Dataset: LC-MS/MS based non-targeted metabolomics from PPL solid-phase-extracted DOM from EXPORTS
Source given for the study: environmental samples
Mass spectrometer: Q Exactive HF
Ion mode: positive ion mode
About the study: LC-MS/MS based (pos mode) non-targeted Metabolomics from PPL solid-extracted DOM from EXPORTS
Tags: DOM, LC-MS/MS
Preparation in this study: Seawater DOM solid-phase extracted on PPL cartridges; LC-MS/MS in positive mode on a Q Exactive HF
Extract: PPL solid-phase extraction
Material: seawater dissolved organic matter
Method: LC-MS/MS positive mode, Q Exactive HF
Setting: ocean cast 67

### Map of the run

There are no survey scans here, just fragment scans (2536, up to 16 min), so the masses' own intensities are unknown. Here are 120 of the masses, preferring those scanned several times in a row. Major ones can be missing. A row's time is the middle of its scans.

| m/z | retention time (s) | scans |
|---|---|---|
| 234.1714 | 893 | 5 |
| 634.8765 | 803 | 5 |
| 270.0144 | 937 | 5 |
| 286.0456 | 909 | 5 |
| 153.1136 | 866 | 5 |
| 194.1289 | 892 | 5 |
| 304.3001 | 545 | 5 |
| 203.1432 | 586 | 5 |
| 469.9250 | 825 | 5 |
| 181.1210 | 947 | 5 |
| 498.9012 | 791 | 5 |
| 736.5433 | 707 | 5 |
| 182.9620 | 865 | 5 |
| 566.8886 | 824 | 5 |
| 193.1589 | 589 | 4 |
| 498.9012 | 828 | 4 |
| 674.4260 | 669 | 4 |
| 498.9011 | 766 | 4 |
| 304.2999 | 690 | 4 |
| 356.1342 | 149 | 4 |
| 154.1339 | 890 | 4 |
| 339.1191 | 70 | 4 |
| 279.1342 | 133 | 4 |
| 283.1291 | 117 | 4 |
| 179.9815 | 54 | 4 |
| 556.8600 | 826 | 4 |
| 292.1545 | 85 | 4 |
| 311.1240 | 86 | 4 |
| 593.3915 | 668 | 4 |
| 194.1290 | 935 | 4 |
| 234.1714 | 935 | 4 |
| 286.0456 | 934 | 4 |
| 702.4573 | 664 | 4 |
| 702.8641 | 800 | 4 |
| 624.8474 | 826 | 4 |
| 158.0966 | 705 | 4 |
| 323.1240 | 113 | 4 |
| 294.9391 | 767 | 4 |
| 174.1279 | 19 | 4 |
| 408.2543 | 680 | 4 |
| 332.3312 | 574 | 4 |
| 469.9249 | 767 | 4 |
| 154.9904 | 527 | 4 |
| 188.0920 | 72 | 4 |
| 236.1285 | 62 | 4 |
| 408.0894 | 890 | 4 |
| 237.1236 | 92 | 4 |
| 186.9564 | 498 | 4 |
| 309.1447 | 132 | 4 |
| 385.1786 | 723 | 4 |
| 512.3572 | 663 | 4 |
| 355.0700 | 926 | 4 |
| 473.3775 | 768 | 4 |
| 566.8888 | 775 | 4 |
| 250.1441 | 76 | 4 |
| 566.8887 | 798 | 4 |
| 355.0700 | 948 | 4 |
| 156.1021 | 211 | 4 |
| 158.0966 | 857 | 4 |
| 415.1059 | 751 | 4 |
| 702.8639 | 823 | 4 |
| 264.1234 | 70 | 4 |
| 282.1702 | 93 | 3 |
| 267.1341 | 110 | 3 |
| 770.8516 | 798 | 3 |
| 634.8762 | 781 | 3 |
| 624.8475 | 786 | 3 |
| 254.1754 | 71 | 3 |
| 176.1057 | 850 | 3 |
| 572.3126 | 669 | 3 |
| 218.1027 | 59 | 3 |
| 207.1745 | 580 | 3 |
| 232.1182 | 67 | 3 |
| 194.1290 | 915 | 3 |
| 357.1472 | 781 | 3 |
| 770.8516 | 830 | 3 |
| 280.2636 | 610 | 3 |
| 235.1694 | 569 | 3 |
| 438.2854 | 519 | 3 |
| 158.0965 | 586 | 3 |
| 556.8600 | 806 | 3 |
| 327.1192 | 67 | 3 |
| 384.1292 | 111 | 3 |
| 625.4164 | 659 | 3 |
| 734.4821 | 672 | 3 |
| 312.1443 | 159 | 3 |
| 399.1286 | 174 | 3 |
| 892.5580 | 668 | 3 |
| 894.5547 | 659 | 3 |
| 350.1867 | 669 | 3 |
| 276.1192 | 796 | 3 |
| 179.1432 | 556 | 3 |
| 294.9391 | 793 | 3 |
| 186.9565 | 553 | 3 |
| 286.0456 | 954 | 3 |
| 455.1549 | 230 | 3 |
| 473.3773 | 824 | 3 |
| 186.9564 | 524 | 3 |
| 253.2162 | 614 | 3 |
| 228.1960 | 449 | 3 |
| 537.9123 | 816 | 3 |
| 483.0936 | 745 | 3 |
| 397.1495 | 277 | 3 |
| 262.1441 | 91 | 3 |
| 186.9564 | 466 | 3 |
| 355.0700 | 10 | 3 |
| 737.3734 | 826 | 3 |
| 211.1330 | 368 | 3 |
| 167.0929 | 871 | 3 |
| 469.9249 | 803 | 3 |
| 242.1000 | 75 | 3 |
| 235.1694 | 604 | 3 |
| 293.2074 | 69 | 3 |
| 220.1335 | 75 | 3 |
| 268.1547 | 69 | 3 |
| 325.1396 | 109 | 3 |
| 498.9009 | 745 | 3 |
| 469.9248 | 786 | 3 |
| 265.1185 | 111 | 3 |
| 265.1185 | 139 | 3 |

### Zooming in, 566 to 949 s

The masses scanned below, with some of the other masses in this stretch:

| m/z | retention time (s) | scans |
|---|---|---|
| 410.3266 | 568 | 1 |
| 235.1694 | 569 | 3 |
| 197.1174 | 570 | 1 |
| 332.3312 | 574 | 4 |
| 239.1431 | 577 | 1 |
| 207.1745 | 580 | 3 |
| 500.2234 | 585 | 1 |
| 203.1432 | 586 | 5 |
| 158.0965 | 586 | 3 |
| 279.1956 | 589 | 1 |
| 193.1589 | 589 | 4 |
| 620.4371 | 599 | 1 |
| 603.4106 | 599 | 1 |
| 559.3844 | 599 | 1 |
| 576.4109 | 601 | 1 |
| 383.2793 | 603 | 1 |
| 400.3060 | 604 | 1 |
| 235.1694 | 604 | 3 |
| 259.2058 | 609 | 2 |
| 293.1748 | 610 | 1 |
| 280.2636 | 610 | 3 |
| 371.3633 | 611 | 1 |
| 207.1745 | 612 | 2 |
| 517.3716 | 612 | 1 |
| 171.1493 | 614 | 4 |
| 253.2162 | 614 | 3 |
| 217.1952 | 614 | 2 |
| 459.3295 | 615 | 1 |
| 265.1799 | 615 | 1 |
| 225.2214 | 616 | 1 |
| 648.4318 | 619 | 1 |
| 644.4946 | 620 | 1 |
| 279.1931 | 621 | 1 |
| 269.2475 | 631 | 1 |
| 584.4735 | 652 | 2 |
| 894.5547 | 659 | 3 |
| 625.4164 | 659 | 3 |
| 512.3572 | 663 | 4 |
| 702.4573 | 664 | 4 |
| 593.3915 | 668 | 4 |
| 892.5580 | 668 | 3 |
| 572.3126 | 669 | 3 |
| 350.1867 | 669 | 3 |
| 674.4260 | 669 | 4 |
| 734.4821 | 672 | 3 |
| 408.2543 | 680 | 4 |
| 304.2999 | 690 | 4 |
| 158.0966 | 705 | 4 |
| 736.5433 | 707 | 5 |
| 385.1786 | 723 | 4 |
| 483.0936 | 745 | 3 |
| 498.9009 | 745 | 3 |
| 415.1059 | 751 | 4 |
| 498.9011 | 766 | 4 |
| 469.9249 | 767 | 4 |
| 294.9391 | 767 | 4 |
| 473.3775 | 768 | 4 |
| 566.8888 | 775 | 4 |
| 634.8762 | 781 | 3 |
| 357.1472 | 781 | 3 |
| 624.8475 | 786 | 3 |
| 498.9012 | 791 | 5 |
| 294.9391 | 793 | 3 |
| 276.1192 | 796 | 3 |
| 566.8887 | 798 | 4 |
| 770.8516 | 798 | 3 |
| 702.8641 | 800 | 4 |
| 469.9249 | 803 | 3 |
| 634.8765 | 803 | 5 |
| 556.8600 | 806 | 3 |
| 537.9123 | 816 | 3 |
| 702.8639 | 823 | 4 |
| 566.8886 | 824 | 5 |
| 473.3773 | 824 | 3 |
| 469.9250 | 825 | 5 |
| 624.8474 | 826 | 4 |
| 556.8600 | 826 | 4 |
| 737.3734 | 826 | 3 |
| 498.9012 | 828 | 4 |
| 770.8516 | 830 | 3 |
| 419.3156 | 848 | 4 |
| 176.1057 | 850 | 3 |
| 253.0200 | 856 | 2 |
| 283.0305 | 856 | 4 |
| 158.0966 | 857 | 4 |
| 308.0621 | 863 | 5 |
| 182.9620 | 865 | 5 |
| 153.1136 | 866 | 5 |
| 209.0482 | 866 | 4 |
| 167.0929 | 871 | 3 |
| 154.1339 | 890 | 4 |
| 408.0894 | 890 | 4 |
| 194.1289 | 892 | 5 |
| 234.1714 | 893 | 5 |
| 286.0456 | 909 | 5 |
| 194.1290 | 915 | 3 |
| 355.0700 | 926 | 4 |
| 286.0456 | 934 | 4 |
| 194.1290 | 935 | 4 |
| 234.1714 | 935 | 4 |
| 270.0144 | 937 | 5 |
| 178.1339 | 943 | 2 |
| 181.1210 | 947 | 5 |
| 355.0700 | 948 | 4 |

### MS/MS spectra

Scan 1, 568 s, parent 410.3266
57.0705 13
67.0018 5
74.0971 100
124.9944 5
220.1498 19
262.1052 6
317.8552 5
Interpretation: Ion formula C24H44NO4+; adduct and structure open. Estimated probability 0.96.
Peak formulas, by exact mass:
57.0705 = C4H9+
74.0971 = C4H12N+

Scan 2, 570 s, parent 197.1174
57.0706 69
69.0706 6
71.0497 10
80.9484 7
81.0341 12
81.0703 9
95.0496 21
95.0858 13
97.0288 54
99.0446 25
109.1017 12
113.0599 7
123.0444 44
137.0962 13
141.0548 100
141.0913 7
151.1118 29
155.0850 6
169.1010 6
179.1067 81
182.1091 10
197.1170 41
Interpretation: Ion formula C11H17O3+; adduct and structure open. Estimated probability 1.00.
Peak formulas, by exact mass:
57.0706 = C4H9+
69.0706 = C5H9+
71.0497 = C4H7O+
81.0341 = C5H5O+
81.0703 = C6H9+
95.0496 = C6H7O+
95.0858 = C7H11+
97.0288 = C5H5O2+
99.0446 = C5H7O2+
109.1017 = C8H13+
113.0599 = C6H9O2+
123.0444 = C7H7O2+
137.0962 = C9H13O+
141.0548 = C7H9O3+
141.0913 = C8H13O2+
151.1118 = C10H15O+
179.1067 = C11H15O2+
197.1170 = precursor

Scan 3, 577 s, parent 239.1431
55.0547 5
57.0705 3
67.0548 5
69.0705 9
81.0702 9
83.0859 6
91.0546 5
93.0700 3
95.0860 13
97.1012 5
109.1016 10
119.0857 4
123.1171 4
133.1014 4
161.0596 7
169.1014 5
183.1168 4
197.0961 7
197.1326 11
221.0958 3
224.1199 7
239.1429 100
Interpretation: Ion formula C17H19O+; adduct and structure open. Estimated probability 0.98.
Peak formulas, by exact mass:
55.0547 = C4H7+
57.0705 = C4H9+
67.0548 = C5H7+
69.0705 = C5H9+
81.0702 = C6H9+
83.0859 = C6H11+
91.0546 = C7H7+
93.0700 = C7H9+
95.0860 = C7H11+
97.1012 = C7H13+
109.1016 = C8H13+
119.0857 = C9H11+
123.1171 = C9H15+
133.1014 = C10H13+
169.1014 = C13H13+
183.1168 = C14H15+
197.0961 = C14H13O+
197.1326 = C15H17+
224.1199 = C16H16O+•
239.1429 = precursor

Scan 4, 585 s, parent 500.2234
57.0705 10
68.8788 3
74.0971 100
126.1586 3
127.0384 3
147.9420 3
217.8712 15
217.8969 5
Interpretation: Small ions: 74.0971 C4H12N+, 57.0705 C4H9+.

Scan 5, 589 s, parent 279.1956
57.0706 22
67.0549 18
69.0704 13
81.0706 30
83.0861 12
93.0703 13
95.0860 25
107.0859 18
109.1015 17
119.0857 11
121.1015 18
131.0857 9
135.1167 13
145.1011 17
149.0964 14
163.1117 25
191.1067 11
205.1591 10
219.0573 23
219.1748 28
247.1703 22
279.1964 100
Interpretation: Ion formula C17H27O3+; adduct and structure open. Estimated probability 0.99.
Peak formulas, by exact mass:
57.0706 = C4H9+
67.0549 = C5H7+
69.0704 = C5H9+
81.0706 = C6H9+
83.0861 = C6H11+
93.0703 = C7H9+
95.0860 = C7H11+
107.0859 = C8H11+
109.1015 = C8H13+
119.0857 = C9H11+
121.1015 = C9H13+
131.0857 = C10H11+
135.1167 = C10H15+
145.1011 = C11H13+
149.0964 = C10H13O+
163.1117 = C11H15O+
191.1067 = C12H15O2+
205.1591 = C14H21O+
219.1748 = C15H23O+
247.1703 = C16H23O2+
279.1964 = precursor

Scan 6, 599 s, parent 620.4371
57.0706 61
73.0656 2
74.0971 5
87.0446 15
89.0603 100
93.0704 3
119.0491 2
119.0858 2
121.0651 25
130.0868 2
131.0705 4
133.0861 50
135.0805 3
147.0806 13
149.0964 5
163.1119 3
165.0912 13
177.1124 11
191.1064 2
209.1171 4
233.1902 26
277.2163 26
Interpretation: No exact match. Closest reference: Nonoxynol-9, CCCCCCCCCc1ccc(OCCOCCOCCOCCOCCOCCOCCOCCOCCO)cc1 ([M+NH4]+ 634.4525), shifted by -14.0157 (-CH2). 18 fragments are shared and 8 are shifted. So [M+NH4]+ of C32H58O10. Likely change: one CH2 fewer (demethylated form or lower homolog). The formula is firmer than the structure.
Peak formulas, by exact mass:
57.0706 = C4H9+
87.0446 = C4H7O2+
89.0603 = C4H9O2+
93.0704 = C7H9+
119.0491 = C8H7O+
119.0858 = C9H11+
121.0651 = C8H9O+
131.0705 = C6H11O3+
133.0861 = C6H13O3+
135.0805 = C9H11O+
147.0806 = C10H11O+
149.0964 = C10H13O+
163.1119 = C11H15O+
165.0912 = C10H13O2+
177.1124 = C8H17O4+
191.1064 = C12H15O2+
209.1171 = C12H17O3+
233.1902 = C16H25O+
277.2163 = C18H29O2+

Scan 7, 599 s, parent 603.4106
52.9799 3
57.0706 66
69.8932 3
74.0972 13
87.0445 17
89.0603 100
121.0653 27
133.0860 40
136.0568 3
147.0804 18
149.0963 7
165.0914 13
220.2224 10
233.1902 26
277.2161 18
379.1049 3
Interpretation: Elutes with scan 6, and the two masses fit one molecule, C32H58O10, as [M+NH4]+ there and [M+H]+ here. Tentatively Igepal CA, CC(C)(C)CC(C)(C)c1ccc(OCCOCCOCCOCCOCCOCCOCCOCCOCCO)cc1 (C32H58O10, [M+H]+). Estimated probability 0.56.
Peak formulas, by exact mass:
57.0706 = C4H9+
87.0445 = C4H7O2+
89.0603 = C4H9O2+
121.0653 = C8H9O+
133.0860 = C6H13O3+
147.0804 = C10H11O+
149.0963 = C10H13O+
165.0914 = C10H13O2+
233.1902 = C16H25O+
Candidates for C32H58O10 [M+H]+, with the chance of each:
Igepal CA, CC(C)(C)CC(C)(C)c1ccc(OCCOCCOCCOCCOCCOCCOCCOCCOCCO)cc1, p=56%
other, p=44%

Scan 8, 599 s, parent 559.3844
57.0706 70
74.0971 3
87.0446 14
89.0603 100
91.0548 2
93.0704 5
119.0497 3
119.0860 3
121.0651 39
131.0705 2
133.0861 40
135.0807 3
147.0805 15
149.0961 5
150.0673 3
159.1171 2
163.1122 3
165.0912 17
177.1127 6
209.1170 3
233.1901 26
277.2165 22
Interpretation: [M+H]+ of C30H54O9, probably Anapoe-X-114, CC(C)(C)CC(C)(C)c1ccc(OCCOCCOCCOCCOCCOCCOCCOCCO)cc1. Estimated probability 0.70.
Peak formulas, by exact mass:
57.0706 = C4H9+
87.0446 = C4H7O2+
89.0603 = C4H9O2+
93.0704 = C7H9+
121.0651 = C8H9O+
133.0861 = C6H13O3+
147.0805 = C10H11O+
149.0961 = C10H13O+
165.0912 = C10H13O2+
177.1127 = C8H17O4+
233.1901 = C16H25O+
277.2165 = C18H29O2+
Candidates for C30H54O9 [M+H]+, with the chance of each:
Anapoe-X-114, CC(C)(C)CC(C)(C)c1ccc(OCCOCCOCCOCCOCCOCCOCCOCCO)cc1, p=70%
other, p=30%

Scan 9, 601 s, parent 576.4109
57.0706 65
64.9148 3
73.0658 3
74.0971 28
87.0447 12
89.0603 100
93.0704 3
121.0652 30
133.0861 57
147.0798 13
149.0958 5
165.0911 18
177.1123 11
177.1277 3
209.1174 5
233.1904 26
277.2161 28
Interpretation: Elutes with scan 8, and together they fit one molecule, C30H54O9, as [M+H]+ there and [M+NH4]+ here. That would make the ion C30H58NO9+.
Peak formulas, by exact mass:
57.0706 = C4H9+
87.0447 = C4H7O2+
89.0603 = C4H9O2+
121.0652 = C8H9O+
133.0861 = C6H13O3+
149.0958 = C10H13O+
165.0911 = C10H13O2+
177.1123 = C8H17O4+
209.1174 = C12H17O3+
233.1904 = C16H25O+

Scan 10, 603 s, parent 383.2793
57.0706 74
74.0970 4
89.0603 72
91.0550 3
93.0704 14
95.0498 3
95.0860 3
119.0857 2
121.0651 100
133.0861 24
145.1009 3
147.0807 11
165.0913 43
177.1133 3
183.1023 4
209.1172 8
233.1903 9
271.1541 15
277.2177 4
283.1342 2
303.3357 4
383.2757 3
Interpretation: [M+H]+ of C22H38O5, probably Triton X-45(n=4), CC(C)(C)CC(C)(C)c1ccc(OCCOCCOCCOCCO)cc1. Estimated probability 0.77. Class: Benzene and substituted derivatives.
Peak formulas, by exact mass:
57.0706 = C4H9+
93.0704 = C7H9+
121.0651 = C8H9O+
147.0807 = C10H11O+
165.0913 = C10H13O2+
209.1172 = C12H17O3+
233.1903 = C16H25O+
271.1541 = C14H23O5+
277.2177 = C18H29O2+
Candidates for C22H38O5 [M+H]+, with the chance of each:
Triton X-45(n=4), CC(C)(C)CC(C)(C)c1ccc(OCCOCCOCCOCCO)cc1, p=77%
other, p=23%

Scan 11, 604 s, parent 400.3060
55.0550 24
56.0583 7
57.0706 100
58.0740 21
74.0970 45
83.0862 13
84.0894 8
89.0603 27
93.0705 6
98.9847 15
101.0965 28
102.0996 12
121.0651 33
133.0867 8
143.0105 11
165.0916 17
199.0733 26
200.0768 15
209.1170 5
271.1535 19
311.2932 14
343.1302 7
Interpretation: Appears at about the same time as scan 10, and together they fit one molecule, C22H38O5, as [M+H]+ there and [M+NH4]+ here. So this ion is probably C22H42NO5+.
Peak formulas, by exact mass:
55.0550 = C4H7+
57.0706 = C4H9+
83.0862 = C6H11+
93.0705 = C7H9+
101.0965 = C6H13O+
121.0651 = C8H9O+
165.0916 = C10H13O2+
209.1170 = C12H17O3+

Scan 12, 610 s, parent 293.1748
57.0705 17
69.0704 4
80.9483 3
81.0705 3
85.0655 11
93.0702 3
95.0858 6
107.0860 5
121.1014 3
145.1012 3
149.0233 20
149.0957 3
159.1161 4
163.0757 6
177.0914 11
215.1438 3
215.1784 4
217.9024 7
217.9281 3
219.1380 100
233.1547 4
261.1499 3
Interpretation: Ion formula C17H25O4+; adduct and structure open. Estimated probability 1.00.
Peak formulas, by exact mass:
57.0705 = C4H9+
69.0704 = C5H9+
85.0655 = C5H9O+
95.0858 = C7H11+
107.0860 = C8H11+
149.0233 = C8H5O3+
163.0757 = C10H11O2+
177.0914 = C11H13O2+
219.1380 = C14H19O2+

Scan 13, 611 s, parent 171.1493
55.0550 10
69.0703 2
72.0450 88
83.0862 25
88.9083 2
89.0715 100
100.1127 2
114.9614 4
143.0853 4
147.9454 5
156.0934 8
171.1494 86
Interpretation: Ion C9H19N2O+, likely [M+H]+ of C9H18N2O; structure open. Estimated probability 0.89.
Peak formulas, by exact mass:
55.0550 = C4H7+
72.0450 = C3H6NO+
83.0862 = C6H11+
89.0715 = C3H9N2O+
171.1494 = precursor
Candidates for C9H18N2O [M+H]+, with the chance of each:
3-Cyclohexyl-1,1-dimethylurea, CN(C)C(=O)NC1CCCCC1, p=14%
other, p=86%

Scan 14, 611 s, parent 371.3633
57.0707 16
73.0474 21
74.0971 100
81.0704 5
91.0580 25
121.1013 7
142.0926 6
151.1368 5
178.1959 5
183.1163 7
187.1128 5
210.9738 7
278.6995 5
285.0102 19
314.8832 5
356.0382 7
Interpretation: Ion formula probably C22H47N2O2+. Estimated probability 0.78.
Peak formulas, by exact mass:
57.0707 = C4H9+
74.0971 = C4H12N+
81.0704 = C6H9+
121.1013 = C9H13+

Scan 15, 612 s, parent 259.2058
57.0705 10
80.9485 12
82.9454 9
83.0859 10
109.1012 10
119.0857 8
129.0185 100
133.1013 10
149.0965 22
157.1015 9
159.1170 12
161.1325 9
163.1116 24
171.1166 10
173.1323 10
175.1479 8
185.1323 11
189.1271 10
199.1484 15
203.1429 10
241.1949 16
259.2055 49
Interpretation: Ion formula C18H27O+; adduct and structure open.

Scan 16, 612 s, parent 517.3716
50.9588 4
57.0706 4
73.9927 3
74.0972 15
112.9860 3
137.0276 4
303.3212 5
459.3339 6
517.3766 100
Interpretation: Small ions: 74.0972 C4H12N+, 57.0706 C4H9+.

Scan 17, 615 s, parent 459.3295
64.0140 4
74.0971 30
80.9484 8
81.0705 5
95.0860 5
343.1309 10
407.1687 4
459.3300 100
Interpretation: Ion formula probably C23H48NaO7+. Another ion of the same compound would help confirm this.

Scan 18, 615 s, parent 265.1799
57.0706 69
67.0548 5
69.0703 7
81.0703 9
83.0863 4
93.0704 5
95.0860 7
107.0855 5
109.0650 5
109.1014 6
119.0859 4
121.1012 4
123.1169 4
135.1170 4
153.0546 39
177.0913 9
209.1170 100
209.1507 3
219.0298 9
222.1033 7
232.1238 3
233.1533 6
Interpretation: Ion formula C16H25O3+; adduct and structure open. Estimated probability 1.00. Class: Benzene and substituted derivatives.
Peak formulas, by exact mass:
57.0706 = C4H9+
67.0548 = C5H7+
69.0703 = C5H9+
81.0703 = C6H9+
83.0863 = C6H11+
93.0704 = C7H9+
95.0860 = C7H11+
107.0855 = C8H11+
109.0650 = C7H9O+
109.1014 = C8H13+
121.1012 = C9H13+
153.0546 = C8H9O3+
177.0913 = C11H13O2+

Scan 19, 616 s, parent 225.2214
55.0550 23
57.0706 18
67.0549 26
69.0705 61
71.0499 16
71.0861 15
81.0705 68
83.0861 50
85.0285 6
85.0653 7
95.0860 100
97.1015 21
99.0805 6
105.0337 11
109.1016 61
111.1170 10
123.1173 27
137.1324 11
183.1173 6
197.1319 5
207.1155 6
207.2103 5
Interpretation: Level 3: related to FOH 18:2, with -C3H6 (-42.0470 Da). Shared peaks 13, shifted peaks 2. Ion C15H29O+, neutral C15H28O. Reads as C3H6 fewer (shorter chain). Treat the relationship as a lead only.
Peak formulas, by exact mass:
55.0550 = C4H7+
57.0706 = C4H9+
67.0549 = C5H7+
69.0705 = C5H9+
71.0499 = C4H7O+
71.0861 = C5H11+
81.0705 = C6H9+
83.0861 = C6H11+
95.0860 = C7H11+
97.1015 = C7H13+
109.1016 = C8H13+
111.1170 = C8H15+
123.1173 = C9H15+
137.1324 = C10H17+

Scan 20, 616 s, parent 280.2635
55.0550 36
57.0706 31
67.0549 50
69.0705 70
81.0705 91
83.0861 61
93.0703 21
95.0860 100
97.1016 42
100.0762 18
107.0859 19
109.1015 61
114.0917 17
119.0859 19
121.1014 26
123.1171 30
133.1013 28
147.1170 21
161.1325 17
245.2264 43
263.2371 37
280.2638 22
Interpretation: Tentatively the lipid FA 18:2 amide (C18H33NO, [M+H]+). Estimated probability 0.66.
Peak formulas, by exact mass:
55.0550 = C4H7+
57.0706 = C4H9+
67.0549 = C5H7+
69.0705 = C5H9+
81.0705 = C6H9+
83.0861 = C6H11+
93.0703 = C7H9+
95.0860 = C7H11+
97.1016 = C7H13+
100.0762 = C5H10NO+
107.0859 = C8H11+
109.1015 = C8H13+
114.0917 = C6H12NO+
119.0859 = C9H11+
121.1014 = C9H13+
123.1171 = C9H15+
133.1013 = C10H13+
147.1170 = C11H15+
245.2264 = C18H29+
263.2371 = C18H31O+
280.2638 = precursor

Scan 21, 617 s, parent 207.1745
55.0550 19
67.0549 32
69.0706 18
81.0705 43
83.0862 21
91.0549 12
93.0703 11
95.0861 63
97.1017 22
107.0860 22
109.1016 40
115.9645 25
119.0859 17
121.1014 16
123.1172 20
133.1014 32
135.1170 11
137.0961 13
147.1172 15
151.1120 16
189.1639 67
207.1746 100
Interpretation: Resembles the [M+H-H2O]+ spectrum of 2-Methyl-6-methylidene-9-propan-2-yl-11-oxatricyclo[6.2.1.01,5]undecan-8-ol (C=C1CC2(O)OC3(CC2C(C)C)C(C)CCC13, m/z 219.1743); the precursor differs by -C. (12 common, 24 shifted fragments) That gives C14H23O+. The link is tentative.
Peak formulas, by exact mass:
55.0550 = C4H7+
67.0549 = C5H7+
69.0706 = C5H9+
81.0705 = C6H9+
83.0862 = C6H11+
91.0549 = C7H7+
93.0703 = C7H9+
95.0861 = C7H11+
97.1017 = C7H13+
107.0860 = C8H11+
109.1016 = C8H13+
119.0859 = C9H11+
121.1014 = C9H13+
123.1172 = C9H15+
133.1014 = C10H13+
135.1170 = C10H15+
137.0961 = C9H13O+
147.1172 = C11H15+
151.1120 = C10H15O+
189.1639 = C14H21+
207.1746 = precursor

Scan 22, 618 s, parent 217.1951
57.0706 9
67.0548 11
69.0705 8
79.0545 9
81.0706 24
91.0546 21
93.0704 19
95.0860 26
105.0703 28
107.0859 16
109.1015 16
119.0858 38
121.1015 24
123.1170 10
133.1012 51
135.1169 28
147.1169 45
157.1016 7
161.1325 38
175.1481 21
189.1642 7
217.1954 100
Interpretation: Ion formula C16H25+; adduct and structure open. Estimated probability 1.00.
Peak formulas, by exact mass:
57.0706 = C4H9+
67.0548 = C5H7+
69.0705 = C5H9+
79.0545 = C6H7+
81.0706 = C6H9+
91.0546 = C7H7+
93.0704 = C7H9+
95.0860 = C7H11+
105.0703 = C8H9+
107.0859 = C8H11+
109.1015 = C8H13+
119.0858 = C9H11+
121.1015 = C9H13+
123.1170 = C9H15+
133.1012 = C10H13+
135.1169 = C10H15+
147.1169 = C11H15+
161.1325 = C12H17+
175.1481 = C13H19+
189.1642 = C14H21+
217.1954 = precursor

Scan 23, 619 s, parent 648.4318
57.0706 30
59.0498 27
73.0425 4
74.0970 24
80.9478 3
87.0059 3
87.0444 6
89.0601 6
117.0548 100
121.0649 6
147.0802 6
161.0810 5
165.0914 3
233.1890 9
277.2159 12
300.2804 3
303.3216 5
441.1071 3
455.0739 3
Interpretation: Ion formula C33H62NO11+; adduct and structure open. Estimated probability 1.00. Class: Benzene and substituted derivatives.
Peak formulas, by exact mass:
57.0706 = C4H9+
59.0498 = C3H7O+
87.0444 = C4H7O2+
89.0601 = C4H9O2+
117.0548 = C5H9O3+
121.0649 = C8H9O+
147.0802 = C10H11O+
161.0810 = C7H13O4+

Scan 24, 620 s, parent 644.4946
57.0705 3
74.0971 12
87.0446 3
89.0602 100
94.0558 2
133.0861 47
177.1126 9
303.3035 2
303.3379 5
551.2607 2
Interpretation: [M+NH4]+ of C32H66O11; a weak lead is CCCCCCCCCCCCOCCOCCOCCOCCOCCOCCOCCOCCOCCOCCO or something close to it. Estimated probability 0.65.
Peak formulas, by exact mass:
89.0602 = C4H9O2+
133.0861 = C6H13O3+
177.1126 = C8H17O4+

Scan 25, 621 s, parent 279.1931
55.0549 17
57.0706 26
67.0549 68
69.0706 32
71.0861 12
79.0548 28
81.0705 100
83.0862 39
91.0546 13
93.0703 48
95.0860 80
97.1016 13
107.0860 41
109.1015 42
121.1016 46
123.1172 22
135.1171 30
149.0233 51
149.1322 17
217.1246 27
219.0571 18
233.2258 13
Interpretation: Small ions: 123.1172 C9H15+, 109.1015 C8H13+, 97.1016 C7H13+, 95.0860 C7H11+, 83.0862 C6H11+, 81.0705 C6H9+, 79.0548 C6H7+, 71.0861 C5H11+, 69.0706 C5H9+, 67.0549 C5H7+, 57.0706 C4H9+, 55.0549 C4H7+.

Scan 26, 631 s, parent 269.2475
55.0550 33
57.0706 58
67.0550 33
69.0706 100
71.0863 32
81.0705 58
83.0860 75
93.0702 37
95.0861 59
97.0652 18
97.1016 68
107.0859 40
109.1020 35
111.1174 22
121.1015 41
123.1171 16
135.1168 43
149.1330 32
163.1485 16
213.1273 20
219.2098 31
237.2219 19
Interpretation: Ion formula C17H33O2+; adduct and structure open. Estimated probability 1.00. Class: Fatty Acyls.
Peak formulas, by exact mass:
55.0550 = C4H7+
57.0706 = C4H9+
67.0550 = C5H7+
69.0706 = C5H9+
71.0863 = C5H11+
81.0705 = C6H9+
83.0860 = C6H11+
93.0702 = C7H9+
95.0861 = C7H11+
97.0652 = C6H9O+
97.1016 = C7H13+
107.0859 = C8H11+
109.1020 = C8H13+
111.1174 = C8H15+
121.1015 = C9H13+
123.1171 = C9H15+
135.1168 = C10H15+
237.2219 = C16H29O+
Candidates for C17H34O3 [M+H-H2O]+, with the chance of each:
methyl 7-hydroxyhexadecanoate, CCCCCCCCCC(O)CCCCCC(=O)OC, p=7%
methyl 10-hydroxyhexadecanoate, CCCCCCC(O)CCCCCCCCC(=O)OC, p=7%
methyl 8-hydroxyhexadecanoate, CCCCCCCCC(O)CCCCCCC(=O)OC, p=6%
methyl 6-hydroxyhexadecanoate, CCCCCCCCCCC(O)CCCCC(=O)OC, p=5%
methyl 9-hydroxyhexadecanoate, CCCCCCCC(O)CCCCCCCC(=O)OC, p=3%
other, p=72%

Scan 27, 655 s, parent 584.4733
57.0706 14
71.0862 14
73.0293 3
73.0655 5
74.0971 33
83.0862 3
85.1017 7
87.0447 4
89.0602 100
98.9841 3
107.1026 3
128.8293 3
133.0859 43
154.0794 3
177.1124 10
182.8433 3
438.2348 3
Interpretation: Ion formula C30H66NO9+; adduct and structure open. Estimated probability 0.97. Class: Organooxygen compounds.
Peak formulas, by exact mass:
57.0706 = C4H9+
71.0862 = C5H11+
73.0655 = C4H9O+
85.1017 = C6H13+
89.0602 = C4H9O2+
133.0859 = C6H13O3+
177.1124 = C8H17O4+

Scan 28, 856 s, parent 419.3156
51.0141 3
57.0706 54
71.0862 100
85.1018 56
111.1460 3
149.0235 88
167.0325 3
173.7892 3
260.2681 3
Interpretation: Ion C26H43O4+, likely [M+H]+ of C26H42O4; structure open. Estimated probability 0.98. Class: Benzene and substituted derivatives.
Peak formulas, by exact mass:
57.0706 = C4H9+
71.0862 = C5H11+
85.1018 = C6H13+
149.0235 = C8H5O3+

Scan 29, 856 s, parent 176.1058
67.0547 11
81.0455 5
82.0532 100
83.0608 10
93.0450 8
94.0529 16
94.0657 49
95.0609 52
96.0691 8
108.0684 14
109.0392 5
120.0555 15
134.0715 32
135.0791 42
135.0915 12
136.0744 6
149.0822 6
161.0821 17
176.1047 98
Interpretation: Small ions: 149.0822 C7H9N4+, 134.0715 C7H8N3+, 94.0657 C6H8N+, 67.0547 C5H7+.

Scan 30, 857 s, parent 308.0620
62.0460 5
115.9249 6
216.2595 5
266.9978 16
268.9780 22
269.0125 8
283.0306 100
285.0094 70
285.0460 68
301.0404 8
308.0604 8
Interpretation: Likely metal adduct ion. Estimated probability 0.62.

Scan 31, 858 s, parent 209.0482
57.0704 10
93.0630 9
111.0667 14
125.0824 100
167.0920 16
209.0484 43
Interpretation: Small ions: 111.0667 C4H7N4+, 57.0704 C4H9+.

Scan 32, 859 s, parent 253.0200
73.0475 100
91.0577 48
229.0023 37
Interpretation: Likely siloxane background ion. Estimated probability 0.95.

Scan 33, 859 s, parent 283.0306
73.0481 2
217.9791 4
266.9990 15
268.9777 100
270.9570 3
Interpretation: Likely inorganic or metal-containing ion. Estimated probability 0.80.

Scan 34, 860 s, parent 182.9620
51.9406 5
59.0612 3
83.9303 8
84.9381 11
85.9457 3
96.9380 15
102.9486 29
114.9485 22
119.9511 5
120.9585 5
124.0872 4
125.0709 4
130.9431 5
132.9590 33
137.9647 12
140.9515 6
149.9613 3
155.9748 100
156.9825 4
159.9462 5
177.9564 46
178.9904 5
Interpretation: Likely inorganic or metal-containing ion. Estimated probability 0.80.

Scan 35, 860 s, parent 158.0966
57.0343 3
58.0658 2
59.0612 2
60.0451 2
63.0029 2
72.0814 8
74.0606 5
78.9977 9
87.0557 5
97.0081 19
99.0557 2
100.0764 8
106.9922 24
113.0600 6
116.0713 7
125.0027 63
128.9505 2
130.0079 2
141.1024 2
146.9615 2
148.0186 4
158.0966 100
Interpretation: Unknown.

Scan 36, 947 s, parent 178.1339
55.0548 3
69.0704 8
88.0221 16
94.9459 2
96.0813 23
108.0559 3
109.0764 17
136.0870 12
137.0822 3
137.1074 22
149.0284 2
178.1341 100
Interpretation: Ion formula C10H16N3+; adduct and structure open. Estimated probability 0.99.
Peak formulas, by exact mass:
55.0548 = C4H7+
69.0704 = C5H9+
96.0813 = C6H10N+
108.0559 = C5H6N3+
109.0764 = C6H9N2+
136.0870 = C7H10N3+
137.1074 = C8H13N2+
178.1341 = precursor

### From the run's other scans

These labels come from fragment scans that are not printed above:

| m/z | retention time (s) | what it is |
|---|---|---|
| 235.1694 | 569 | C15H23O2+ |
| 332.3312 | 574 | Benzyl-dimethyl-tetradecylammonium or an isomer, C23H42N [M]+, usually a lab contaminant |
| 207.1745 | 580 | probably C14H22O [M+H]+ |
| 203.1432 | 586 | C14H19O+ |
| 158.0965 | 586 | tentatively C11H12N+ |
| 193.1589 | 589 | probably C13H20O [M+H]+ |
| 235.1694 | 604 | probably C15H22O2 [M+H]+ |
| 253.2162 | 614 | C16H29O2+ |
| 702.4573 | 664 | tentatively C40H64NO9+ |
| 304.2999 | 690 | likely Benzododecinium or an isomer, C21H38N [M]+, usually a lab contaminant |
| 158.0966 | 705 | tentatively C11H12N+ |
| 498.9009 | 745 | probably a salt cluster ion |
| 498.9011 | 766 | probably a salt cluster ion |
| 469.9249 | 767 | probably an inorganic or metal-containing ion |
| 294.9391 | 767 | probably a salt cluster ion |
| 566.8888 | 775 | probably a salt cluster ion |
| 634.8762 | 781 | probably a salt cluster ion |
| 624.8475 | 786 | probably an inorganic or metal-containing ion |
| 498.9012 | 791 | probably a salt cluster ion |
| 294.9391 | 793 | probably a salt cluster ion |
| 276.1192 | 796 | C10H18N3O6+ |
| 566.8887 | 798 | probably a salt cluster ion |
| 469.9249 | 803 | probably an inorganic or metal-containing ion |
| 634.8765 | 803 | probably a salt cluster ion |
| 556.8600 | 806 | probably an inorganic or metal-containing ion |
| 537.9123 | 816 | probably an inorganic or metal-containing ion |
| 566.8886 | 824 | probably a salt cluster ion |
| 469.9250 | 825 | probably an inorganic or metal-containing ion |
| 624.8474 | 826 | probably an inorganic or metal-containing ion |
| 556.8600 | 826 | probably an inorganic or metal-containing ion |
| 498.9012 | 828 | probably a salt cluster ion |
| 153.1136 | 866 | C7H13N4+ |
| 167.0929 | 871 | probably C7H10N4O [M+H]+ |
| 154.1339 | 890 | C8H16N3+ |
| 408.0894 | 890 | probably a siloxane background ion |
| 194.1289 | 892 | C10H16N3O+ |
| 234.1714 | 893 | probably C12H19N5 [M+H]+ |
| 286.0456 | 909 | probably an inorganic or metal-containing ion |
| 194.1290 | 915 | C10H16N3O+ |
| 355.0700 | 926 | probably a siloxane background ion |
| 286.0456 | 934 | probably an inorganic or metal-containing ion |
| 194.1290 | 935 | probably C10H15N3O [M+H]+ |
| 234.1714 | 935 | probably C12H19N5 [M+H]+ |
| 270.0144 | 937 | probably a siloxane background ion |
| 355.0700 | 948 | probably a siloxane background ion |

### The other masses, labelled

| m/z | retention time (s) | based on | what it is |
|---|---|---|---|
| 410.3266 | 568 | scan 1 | C24H44NO4+ |
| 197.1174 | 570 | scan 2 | C11H17O3+ |
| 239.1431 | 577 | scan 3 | C17H19O+ |
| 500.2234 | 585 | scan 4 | unlabelled |
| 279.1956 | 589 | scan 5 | C17H27O3+ |
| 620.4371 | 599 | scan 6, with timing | probably [M+NH4]+ of the molecule that gives 603.4106 (tentatively Igepal CA), usually a lab contaminant |
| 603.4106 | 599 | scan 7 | tentatively Igepal CA, C32H58O10 [M+H]+, usually a lab contaminant |
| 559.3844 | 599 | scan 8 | likely Anapoe-X-114, C30H54O9 [M+H]+, usually a lab contaminant |
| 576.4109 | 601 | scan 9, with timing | probably [M+NH4]+ of the molecule that gives 559.3844 (likely Anapoe-X-114), usually a lab contaminant |
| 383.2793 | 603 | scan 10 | likely Triton X-45(n=4), C22H38O5 [M+H]+, usually a lab contaminant |
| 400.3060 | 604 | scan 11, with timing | probably [M+NH4]+ of the molecule that gives 383.2793 (likely Triton X-45(n=4)), usually a lab contaminant |
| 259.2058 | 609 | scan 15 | probably C18H27O+ |
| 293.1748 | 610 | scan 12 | C17H25O4+ |
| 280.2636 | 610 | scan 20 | tentatively FA 18:2 amide, C18H33NO [M+H]+ |
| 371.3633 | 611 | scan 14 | tentatively C22H47N2O2+ |
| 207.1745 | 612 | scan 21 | C14H23O+ |
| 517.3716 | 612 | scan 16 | unlabelled |
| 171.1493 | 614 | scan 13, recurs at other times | probably C9H18N2O [M+H]+ (perhaps background, or a peak's tail) |
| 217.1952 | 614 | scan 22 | C16H25+ |
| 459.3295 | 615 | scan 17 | tentatively C23H48NaO7+ |
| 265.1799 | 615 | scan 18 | C16H25O3+ |
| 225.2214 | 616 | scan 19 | C15H29O+ |
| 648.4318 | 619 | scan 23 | C33H62NO11+ |
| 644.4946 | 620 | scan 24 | tentatively CCCCCCCCCCCCOCCOCCOCCOCCOCCOCCOCCOCCOCCOCCO or an isomer, C32H66O11 [M+NH4]+, usually a lab contaminant |
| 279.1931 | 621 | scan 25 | unlabelled |
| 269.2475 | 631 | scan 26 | C17H33O2+ |
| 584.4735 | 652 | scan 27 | C30H66NO9+, in a PEG-type series, so probably a contaminant |
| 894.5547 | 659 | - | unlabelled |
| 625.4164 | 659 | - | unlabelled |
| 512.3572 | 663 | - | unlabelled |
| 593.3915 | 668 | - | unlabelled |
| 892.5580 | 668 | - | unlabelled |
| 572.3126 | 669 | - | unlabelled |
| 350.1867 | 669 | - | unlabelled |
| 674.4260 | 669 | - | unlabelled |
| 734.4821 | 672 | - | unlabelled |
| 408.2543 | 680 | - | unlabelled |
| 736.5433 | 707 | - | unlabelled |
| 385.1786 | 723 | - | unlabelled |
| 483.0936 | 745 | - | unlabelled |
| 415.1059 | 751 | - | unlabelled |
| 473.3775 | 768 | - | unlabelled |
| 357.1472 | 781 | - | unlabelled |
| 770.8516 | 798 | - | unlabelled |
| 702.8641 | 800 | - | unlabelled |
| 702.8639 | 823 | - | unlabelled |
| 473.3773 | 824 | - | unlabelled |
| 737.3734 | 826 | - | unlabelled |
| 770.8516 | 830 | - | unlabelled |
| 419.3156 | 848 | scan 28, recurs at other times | probably C26H42O4 [M+H]+ (perhaps background, or a peak's tail) |
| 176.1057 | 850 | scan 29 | unlabelled |
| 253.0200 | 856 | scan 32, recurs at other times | probably a siloxane background ion (perhaps background, or a peak's tail) |
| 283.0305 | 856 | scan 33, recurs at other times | probably an inorganic or metal-containing ion (perhaps background, or a peak's tail) |
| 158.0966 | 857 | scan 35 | unlabelled |
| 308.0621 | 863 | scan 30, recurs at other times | probably a metal adduct ion (perhaps background, or a peak's tail) |
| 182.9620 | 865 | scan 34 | probably an inorganic or metal-containing ion |
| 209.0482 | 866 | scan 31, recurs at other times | unlabelled (perhaps background, or a peak's tail) |
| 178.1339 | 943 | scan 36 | C10H16N3+ |
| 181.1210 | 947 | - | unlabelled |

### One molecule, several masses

- At 599 s, 2 masses probably come from one molecule, tentatively Igepal CA (C32H58O10), usually a lab contaminant: 603.4106 [M+H]+ and 620.4371 [M+NH4]+.
- At 599 s, 2 masses probably come from one molecule, likely Anapoe-X-114 (C30H54O9), usually a lab contaminant: 559.3844 [M+H]+ and 576.4109 [M+NH4]+.
- At 603 s, 2 masses probably come from one molecule, likely Triton X-45(n=4) (C22H38O5), usually a lab contaminant: 383.2793 [M+H]+ and 400.3060 [M+NH4]+.